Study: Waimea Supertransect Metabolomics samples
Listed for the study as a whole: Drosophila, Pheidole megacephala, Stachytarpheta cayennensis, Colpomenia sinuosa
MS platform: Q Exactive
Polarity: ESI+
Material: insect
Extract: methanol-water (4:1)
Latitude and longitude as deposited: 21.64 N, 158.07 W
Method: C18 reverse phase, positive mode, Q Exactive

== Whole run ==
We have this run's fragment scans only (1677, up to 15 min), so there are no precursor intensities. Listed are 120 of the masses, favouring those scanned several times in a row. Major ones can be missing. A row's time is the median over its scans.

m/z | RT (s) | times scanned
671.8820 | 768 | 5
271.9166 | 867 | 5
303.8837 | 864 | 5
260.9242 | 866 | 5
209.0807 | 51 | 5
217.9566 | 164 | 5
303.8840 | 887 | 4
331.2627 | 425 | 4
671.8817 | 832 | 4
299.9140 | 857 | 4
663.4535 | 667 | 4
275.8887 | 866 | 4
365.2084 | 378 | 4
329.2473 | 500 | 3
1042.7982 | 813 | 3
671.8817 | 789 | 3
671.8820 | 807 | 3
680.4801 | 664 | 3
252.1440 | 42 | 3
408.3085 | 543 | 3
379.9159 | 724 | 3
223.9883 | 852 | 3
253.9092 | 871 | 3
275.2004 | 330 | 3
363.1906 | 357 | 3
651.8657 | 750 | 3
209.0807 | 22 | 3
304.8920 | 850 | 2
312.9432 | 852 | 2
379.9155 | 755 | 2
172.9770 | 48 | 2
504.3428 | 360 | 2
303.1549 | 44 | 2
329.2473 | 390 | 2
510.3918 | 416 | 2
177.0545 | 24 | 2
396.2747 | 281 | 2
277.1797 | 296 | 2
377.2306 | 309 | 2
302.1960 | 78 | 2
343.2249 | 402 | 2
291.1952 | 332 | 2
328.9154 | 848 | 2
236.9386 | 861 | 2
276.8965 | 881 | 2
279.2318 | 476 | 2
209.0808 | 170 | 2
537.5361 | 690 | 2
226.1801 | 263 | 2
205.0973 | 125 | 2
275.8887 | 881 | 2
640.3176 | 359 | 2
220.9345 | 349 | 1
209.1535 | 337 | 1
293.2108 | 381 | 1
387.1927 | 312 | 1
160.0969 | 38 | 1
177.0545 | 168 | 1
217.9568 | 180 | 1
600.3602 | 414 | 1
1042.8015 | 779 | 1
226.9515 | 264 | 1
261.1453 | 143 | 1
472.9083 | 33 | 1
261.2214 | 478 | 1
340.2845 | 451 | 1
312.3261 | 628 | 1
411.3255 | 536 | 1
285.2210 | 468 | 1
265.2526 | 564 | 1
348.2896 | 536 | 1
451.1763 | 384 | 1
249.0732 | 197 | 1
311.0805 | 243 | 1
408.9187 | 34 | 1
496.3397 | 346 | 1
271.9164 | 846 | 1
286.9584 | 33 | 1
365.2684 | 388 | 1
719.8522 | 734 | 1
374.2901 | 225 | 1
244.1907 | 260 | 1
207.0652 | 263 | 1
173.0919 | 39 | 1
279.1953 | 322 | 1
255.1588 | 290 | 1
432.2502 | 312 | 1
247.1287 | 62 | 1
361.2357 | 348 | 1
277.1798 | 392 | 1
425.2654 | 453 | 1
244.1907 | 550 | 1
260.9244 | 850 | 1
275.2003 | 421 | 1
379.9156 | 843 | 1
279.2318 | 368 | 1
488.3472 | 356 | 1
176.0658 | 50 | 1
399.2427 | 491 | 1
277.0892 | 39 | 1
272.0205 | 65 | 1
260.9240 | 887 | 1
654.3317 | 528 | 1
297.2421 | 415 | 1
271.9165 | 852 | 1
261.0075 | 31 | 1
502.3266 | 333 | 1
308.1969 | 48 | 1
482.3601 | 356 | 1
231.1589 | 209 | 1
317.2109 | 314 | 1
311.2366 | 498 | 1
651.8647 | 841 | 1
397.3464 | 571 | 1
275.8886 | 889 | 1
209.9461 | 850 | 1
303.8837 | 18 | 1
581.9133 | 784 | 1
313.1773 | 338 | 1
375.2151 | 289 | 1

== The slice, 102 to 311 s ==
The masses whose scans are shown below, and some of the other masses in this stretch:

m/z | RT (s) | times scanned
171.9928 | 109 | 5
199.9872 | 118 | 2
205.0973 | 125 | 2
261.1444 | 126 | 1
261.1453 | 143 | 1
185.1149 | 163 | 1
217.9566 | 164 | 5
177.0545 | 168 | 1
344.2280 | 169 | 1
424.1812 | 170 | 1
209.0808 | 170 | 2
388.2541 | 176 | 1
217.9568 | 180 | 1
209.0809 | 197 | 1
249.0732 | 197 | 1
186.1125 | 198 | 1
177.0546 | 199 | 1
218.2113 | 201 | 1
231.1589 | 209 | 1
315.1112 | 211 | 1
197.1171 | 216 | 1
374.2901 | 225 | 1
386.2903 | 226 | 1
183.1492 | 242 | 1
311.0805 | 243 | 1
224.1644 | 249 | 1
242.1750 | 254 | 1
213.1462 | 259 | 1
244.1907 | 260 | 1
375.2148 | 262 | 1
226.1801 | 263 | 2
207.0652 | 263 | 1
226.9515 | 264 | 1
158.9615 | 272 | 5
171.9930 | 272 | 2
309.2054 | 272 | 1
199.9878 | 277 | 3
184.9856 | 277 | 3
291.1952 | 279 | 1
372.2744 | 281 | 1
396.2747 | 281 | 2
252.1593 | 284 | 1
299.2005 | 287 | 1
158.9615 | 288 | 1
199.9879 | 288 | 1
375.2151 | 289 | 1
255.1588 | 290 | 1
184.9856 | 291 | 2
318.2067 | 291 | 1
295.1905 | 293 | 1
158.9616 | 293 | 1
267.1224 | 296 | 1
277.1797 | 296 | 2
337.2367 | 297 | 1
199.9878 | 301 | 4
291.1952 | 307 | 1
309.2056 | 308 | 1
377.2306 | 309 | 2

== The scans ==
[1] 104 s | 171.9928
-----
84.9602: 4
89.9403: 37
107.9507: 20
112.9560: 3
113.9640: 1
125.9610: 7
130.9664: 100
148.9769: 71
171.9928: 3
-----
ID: Likely inorganic or metal-containing ion.

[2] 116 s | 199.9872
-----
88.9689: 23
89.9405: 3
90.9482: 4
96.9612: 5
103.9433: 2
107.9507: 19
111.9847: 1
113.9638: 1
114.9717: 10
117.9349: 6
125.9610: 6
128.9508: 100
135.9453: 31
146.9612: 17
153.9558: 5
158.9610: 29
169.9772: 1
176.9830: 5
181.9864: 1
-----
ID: Likely inorganic or metal-containing ion.

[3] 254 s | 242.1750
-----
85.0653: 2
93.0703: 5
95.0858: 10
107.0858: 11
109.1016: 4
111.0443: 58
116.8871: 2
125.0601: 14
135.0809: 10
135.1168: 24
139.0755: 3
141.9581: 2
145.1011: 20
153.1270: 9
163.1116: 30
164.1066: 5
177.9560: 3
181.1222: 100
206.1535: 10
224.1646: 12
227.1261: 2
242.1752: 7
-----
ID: The ion is C13H24NO3+.
Peaks:
242.1752 C13H24NO3+ precursor
224.1646 C13H22NO2+ (loss of H2O)
206.1535 C13H20NO+ (loss of 2 H2O)
181.1222 C11H17O2+ (loss of C2H7NO)
164.1066 C10H14NO+
163.1116 C11H15O+
153.1270 C10H17O+ (loss of C3H7NO2)
145.1011 C11H13+
135.1168 C10H15+
125.0601 C7H9O2+
111.0443 C6H7O2+
109.1016 C8H13+
107.0858 C8H11+
95.0858 C7H11+
93.0703 C7H9+

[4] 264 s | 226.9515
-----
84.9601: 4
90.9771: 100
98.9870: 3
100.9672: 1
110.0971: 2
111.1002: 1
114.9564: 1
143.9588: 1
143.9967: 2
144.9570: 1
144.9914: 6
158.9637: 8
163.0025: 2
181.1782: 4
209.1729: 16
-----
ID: Likely salt cluster ion.

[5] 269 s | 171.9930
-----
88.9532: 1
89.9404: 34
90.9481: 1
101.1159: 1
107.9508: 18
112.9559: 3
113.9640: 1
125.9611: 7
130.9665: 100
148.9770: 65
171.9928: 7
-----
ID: Likely inorganic or metal-containing ion.

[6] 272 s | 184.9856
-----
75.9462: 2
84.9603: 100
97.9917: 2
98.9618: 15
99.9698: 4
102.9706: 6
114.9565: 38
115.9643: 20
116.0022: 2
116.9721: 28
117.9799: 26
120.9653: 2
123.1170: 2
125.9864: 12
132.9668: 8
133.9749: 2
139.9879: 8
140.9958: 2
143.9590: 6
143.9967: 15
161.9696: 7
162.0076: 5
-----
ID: Likely inorganic or metal-containing ion.

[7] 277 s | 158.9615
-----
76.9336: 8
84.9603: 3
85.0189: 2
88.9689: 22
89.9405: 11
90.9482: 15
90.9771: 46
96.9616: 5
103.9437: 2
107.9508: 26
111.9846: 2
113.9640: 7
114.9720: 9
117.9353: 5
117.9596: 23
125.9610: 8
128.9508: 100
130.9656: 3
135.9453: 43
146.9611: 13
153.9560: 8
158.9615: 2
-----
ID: Likely salt cluster ion.

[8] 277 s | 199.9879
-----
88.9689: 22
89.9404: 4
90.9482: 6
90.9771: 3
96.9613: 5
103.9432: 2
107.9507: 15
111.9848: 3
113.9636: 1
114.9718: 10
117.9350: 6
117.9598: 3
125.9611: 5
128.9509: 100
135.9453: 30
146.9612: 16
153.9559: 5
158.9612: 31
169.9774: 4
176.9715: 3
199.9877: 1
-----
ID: Likely inorganic or metal-containing ion.

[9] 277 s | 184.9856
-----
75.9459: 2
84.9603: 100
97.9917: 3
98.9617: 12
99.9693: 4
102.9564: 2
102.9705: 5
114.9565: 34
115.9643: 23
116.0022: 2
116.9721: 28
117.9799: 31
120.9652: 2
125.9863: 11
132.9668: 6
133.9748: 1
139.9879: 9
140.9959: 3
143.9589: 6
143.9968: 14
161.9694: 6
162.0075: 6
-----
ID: Likely inorganic or metal-containing ion.

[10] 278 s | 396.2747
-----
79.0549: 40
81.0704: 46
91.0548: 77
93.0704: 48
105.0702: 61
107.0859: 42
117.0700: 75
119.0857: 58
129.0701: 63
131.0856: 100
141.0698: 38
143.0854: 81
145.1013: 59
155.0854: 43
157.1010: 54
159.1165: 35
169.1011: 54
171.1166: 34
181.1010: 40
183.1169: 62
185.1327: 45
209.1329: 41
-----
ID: The ion is C22H38NO5+.
Peaks:
209.1329 C16H17+
185.1327 C14H17+
183.1169 C14H15+
181.1010 C14H13+
171.1166 C13H15+
169.1011 C13H13+
159.1165 C12H15+
157.1010 C12H13+
155.0854 C12H11+
145.1013 C11H13+
143.0854 C11H11+
141.0698 C11H9+
131.0856 C10H11+
129.0701 C10H9+
119.0857 C9H11+
117.0700 C9H9+
107.0859 C8H11+
105.0702 C8H9+
93.0704 C7H9+
91.0548 C7H7+
81.0704 C6H9+
79.0549 C6H7+

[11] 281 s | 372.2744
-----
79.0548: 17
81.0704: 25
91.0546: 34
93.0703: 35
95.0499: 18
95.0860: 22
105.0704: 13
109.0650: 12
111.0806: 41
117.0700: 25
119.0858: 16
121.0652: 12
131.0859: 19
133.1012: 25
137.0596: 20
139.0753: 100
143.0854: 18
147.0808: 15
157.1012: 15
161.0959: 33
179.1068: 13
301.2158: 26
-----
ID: The ion is C20H38NO5+. Class: Fatty Acyls.
Peaks:
301.2158 C20H29O2+
179.1068 C11H15O2+
161.0959 C11H13O+
157.1012 C12H13+
147.0808 C10H11O+
143.0854 C11H11+
139.0753 C8H11O2+
137.0596 C8H9O2+
133.1012 C10H13+
131.0859 C10H11+
121.0652 C8H9O+
119.0858 C9H11+
117.0700 C9H9+
111.0806 C7H11O+
109.0650 C7H9O+
105.0704 C8H9+
95.0860 C7H11+
95.0499 C6H7O+
93.0703 C7H9+
91.0546 C7H7+
81.0704 C6H9+
79.0548 C6H7+

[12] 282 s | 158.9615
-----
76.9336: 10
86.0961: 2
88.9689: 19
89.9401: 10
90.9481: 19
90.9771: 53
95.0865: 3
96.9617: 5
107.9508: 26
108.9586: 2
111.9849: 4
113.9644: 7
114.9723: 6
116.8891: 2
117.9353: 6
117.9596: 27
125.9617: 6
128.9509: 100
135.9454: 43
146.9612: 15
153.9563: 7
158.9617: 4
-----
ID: Likely salt cluster ion.

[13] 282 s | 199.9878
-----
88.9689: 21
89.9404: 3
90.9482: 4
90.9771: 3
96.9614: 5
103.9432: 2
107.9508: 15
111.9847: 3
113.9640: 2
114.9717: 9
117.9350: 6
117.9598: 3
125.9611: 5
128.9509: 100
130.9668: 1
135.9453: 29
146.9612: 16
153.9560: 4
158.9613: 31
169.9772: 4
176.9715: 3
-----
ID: Likely inorganic or metal-containing ion.

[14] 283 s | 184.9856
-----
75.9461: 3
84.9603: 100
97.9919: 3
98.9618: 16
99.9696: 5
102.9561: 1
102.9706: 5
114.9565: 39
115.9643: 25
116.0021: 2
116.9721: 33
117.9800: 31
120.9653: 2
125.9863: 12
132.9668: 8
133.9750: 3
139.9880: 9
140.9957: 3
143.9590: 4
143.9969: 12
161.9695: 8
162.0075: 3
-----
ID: Likely inorganic or metal-containing ion.

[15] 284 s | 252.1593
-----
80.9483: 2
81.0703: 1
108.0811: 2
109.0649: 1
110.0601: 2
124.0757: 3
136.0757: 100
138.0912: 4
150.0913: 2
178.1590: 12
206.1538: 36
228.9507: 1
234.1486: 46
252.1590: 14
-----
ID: C14H22NO3+; most likely C14H21NO3 as [M+H]+. No structure assigned.
Peaks:
252.1590 C14H22NO3+ precursor
234.1486 C14H20NO2+ (loss of H2O)
206.1538 C13H20NO+ (loss of CH2O2)
178.1590 C12H20N+ (loss of C2H2O3)
138.0912 C8H12NO+
136.0757 C8H10NO+

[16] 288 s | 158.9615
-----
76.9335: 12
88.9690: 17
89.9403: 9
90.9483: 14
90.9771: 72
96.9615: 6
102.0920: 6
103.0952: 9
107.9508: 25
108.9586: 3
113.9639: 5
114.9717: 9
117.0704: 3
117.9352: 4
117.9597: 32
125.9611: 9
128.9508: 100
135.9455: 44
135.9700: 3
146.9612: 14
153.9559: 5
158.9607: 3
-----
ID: Likely salt cluster ion.

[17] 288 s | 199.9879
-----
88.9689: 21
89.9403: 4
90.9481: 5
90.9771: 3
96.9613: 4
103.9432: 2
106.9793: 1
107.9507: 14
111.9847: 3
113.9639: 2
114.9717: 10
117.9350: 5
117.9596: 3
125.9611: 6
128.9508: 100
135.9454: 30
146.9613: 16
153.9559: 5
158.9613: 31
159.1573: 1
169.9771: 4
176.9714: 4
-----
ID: Likely inorganic or metal-containing ion.

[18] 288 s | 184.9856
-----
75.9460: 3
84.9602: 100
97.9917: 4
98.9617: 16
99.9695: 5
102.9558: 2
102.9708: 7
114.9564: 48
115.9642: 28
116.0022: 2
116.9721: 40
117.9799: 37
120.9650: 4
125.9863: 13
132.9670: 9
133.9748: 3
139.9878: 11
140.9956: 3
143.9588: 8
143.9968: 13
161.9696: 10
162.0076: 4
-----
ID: Likely inorganic or metal-containing ion.

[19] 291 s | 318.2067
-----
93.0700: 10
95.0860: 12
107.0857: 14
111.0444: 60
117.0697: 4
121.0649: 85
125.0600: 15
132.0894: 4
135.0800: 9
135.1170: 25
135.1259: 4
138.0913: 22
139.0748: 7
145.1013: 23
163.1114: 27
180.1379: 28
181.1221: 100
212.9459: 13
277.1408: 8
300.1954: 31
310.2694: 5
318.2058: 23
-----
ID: The ion is C19H28NO3+.
Peaks:
318.2058 C19H28NO3+ precursor
300.1954 C19H26NO2+ (loss of H2O)
181.1221 C11H17O2+
180.1379 C11H18NO+
163.1114 C11H15O+
145.1013 C11H13+
139.0748 C8H11O2+
138.0913 C8H12NO+
135.1170 C10H15+
135.0800 C9H11O+
125.0600 C7H9O2+
121.0649 C8H9O+
117.0697 C9H9+
111.0444 C6H7O2+
107.0857 C8H11+
95.0860 C7H11+
93.0700 C7H9+

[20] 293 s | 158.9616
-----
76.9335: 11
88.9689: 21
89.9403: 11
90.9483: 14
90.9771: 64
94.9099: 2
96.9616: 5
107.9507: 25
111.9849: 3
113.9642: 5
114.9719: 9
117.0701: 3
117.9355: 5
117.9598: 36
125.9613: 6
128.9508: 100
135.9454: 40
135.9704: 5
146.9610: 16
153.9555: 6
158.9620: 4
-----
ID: Likely salt cluster ion.

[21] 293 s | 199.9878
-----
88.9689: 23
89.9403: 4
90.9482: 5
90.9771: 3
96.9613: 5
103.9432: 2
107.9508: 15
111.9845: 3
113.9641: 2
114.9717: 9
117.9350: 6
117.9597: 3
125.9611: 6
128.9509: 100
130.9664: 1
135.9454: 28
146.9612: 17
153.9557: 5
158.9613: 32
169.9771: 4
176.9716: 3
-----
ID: Likely inorganic or metal-containing ion.

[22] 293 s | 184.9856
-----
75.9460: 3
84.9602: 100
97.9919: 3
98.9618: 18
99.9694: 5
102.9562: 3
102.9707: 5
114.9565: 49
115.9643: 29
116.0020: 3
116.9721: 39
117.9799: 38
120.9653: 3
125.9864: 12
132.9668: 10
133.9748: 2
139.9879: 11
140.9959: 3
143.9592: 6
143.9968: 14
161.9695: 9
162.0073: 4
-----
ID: Likely inorganic or metal-containing ion.

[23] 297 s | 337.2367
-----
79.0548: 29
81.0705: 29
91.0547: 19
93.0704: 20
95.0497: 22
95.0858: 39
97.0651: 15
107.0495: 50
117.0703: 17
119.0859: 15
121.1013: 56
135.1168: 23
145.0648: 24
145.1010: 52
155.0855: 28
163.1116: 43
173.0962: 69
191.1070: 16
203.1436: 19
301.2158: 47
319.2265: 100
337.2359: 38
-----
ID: The ion is C20H33O4+.
Structure candidates for C20H32O4 [M+H]+, most likely first:
Prostaglandin A1, CCCCCC(O)C=CC1C=CC(=O)C1CCCCCCC(=O)O, p=19%
CCCCCC1=CCC2C(CC(=O)C2CCCCCCC(=O)O)O1, p=5%
8-[5-(3-oxooctyl)furan-2-yl]octanoic acid, CCCCCC(=O)CCc1ccc(CCCCCCCC(=O)O)o1, p=4%
something else, p=72%
Peaks:
337.2359 C20H33O4+ precursor
319.2265 C20H31O3+ (loss of H2O)
301.2158 C20H29O2+ (loss of 2 H2O)
203.1436 C14H19O+
191.1070 C12H15O2+
173.0962 C12H13O+
163.1116 C11H15O+
155.0855 C12H11+
145.1010 C11H13+
145.0648 C10H9O+
135.1168 C10H15+
121.1013 C9H13+
119.0859 C9H11+
117.0703 C9H9+
107.0495 C7H7O+
97.0651 C6H9O+
95.0858 C7H11+
95.0497 C6H7O+
93.0704 C7H9+
91.0547 C7H7+
81.0705 C6H9+
79.0548 C6H7+

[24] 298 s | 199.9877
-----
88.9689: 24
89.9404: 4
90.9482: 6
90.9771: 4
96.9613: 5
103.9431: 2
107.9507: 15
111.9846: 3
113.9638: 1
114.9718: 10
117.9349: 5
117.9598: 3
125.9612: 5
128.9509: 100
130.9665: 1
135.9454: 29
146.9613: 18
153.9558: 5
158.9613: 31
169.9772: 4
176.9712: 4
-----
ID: Likely inorganic or metal-containing ion.

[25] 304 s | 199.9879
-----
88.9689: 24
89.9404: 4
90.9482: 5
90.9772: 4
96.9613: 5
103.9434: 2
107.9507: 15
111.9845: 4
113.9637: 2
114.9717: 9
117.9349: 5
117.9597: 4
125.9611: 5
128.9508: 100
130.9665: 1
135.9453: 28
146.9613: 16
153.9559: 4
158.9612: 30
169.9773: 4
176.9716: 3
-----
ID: Likely inorganic or metal-containing ion.

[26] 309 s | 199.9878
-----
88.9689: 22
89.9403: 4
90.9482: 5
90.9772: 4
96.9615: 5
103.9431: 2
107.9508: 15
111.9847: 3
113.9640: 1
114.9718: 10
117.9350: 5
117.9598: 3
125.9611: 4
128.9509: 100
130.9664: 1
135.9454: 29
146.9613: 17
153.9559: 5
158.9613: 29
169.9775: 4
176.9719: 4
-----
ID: Likely inorganic or metal-containing ion.

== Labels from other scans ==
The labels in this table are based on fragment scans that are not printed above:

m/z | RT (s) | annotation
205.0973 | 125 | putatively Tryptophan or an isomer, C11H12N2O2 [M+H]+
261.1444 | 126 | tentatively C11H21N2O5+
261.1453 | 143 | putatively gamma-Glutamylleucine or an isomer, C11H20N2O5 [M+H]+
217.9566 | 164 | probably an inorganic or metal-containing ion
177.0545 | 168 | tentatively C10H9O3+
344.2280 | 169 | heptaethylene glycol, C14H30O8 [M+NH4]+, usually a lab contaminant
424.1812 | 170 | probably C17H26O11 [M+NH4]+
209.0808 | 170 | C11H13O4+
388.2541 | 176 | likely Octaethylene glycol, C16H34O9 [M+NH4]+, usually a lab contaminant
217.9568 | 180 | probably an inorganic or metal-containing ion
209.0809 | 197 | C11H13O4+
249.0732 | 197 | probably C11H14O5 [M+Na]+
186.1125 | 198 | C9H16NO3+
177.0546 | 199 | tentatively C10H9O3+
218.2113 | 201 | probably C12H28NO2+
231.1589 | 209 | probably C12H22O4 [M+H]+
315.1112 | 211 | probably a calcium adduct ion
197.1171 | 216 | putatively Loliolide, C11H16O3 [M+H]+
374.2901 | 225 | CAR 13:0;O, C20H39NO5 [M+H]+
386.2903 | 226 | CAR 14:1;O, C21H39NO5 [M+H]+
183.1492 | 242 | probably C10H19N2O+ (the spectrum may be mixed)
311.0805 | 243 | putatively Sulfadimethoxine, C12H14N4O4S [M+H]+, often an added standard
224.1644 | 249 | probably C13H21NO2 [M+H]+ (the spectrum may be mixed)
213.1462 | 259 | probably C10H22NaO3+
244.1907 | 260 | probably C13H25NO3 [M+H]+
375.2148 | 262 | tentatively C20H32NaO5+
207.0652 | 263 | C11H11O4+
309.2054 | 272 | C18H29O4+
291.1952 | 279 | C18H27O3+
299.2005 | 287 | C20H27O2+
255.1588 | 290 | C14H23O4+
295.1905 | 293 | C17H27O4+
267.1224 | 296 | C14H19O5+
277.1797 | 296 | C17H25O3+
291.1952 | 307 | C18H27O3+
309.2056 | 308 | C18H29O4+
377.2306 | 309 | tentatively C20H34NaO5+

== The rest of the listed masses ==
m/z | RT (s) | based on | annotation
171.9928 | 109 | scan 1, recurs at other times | probably an inorganic or metal-containing ion (perhaps background, or a peak's tail)
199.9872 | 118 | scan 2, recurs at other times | probably an inorganic or metal-containing ion (perhaps background, or a peak's tail)
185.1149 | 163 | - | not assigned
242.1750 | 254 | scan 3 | C13H24NO3+
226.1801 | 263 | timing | probably [M+H-H2O]+ of the molecule that gives 244.1907 (C13H25NO3)
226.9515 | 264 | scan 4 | probably a salt cluster ion
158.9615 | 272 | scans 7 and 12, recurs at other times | probably a salt cluster ion (perhaps background, or a peak's tail)
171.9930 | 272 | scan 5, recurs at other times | probably an inorganic or metal-containing ion (perhaps background, or a peak's tail)
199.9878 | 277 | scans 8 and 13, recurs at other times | probably an inorganic or metal-containing ion (perhaps background, or a peak's tail)
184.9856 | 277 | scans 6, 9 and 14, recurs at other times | probably an inorganic or metal-containing ion (perhaps background, or a peak's tail)
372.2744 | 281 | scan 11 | C20H38NO5+
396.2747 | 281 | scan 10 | C22H38NO5+
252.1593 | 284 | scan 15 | probably C14H21NO3 [M+H]+
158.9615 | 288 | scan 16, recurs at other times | probably a salt cluster ion (perhaps background, or a peak's tail)
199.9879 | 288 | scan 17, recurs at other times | probably an inorganic or metal-containing ion (perhaps background, or a peak's tail)
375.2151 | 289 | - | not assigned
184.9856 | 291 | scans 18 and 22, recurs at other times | probably an inorganic or metal-containing ion (perhaps background, or a peak's tail)
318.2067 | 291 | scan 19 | C19H28NO3+
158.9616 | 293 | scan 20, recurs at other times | probably a salt cluster ion (perhaps background, or a peak's tail)
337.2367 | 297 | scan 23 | C20H33O4+
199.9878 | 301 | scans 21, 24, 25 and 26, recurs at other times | probably an inorganic or metal-containing ion (perhaps background, or a peak's tail)

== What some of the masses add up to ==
- At 260 s, 2 masses probably come from one molecule, C13H25NO3: 244.1907 [M+H]+ and 226.1801 [M+H-H2O]+.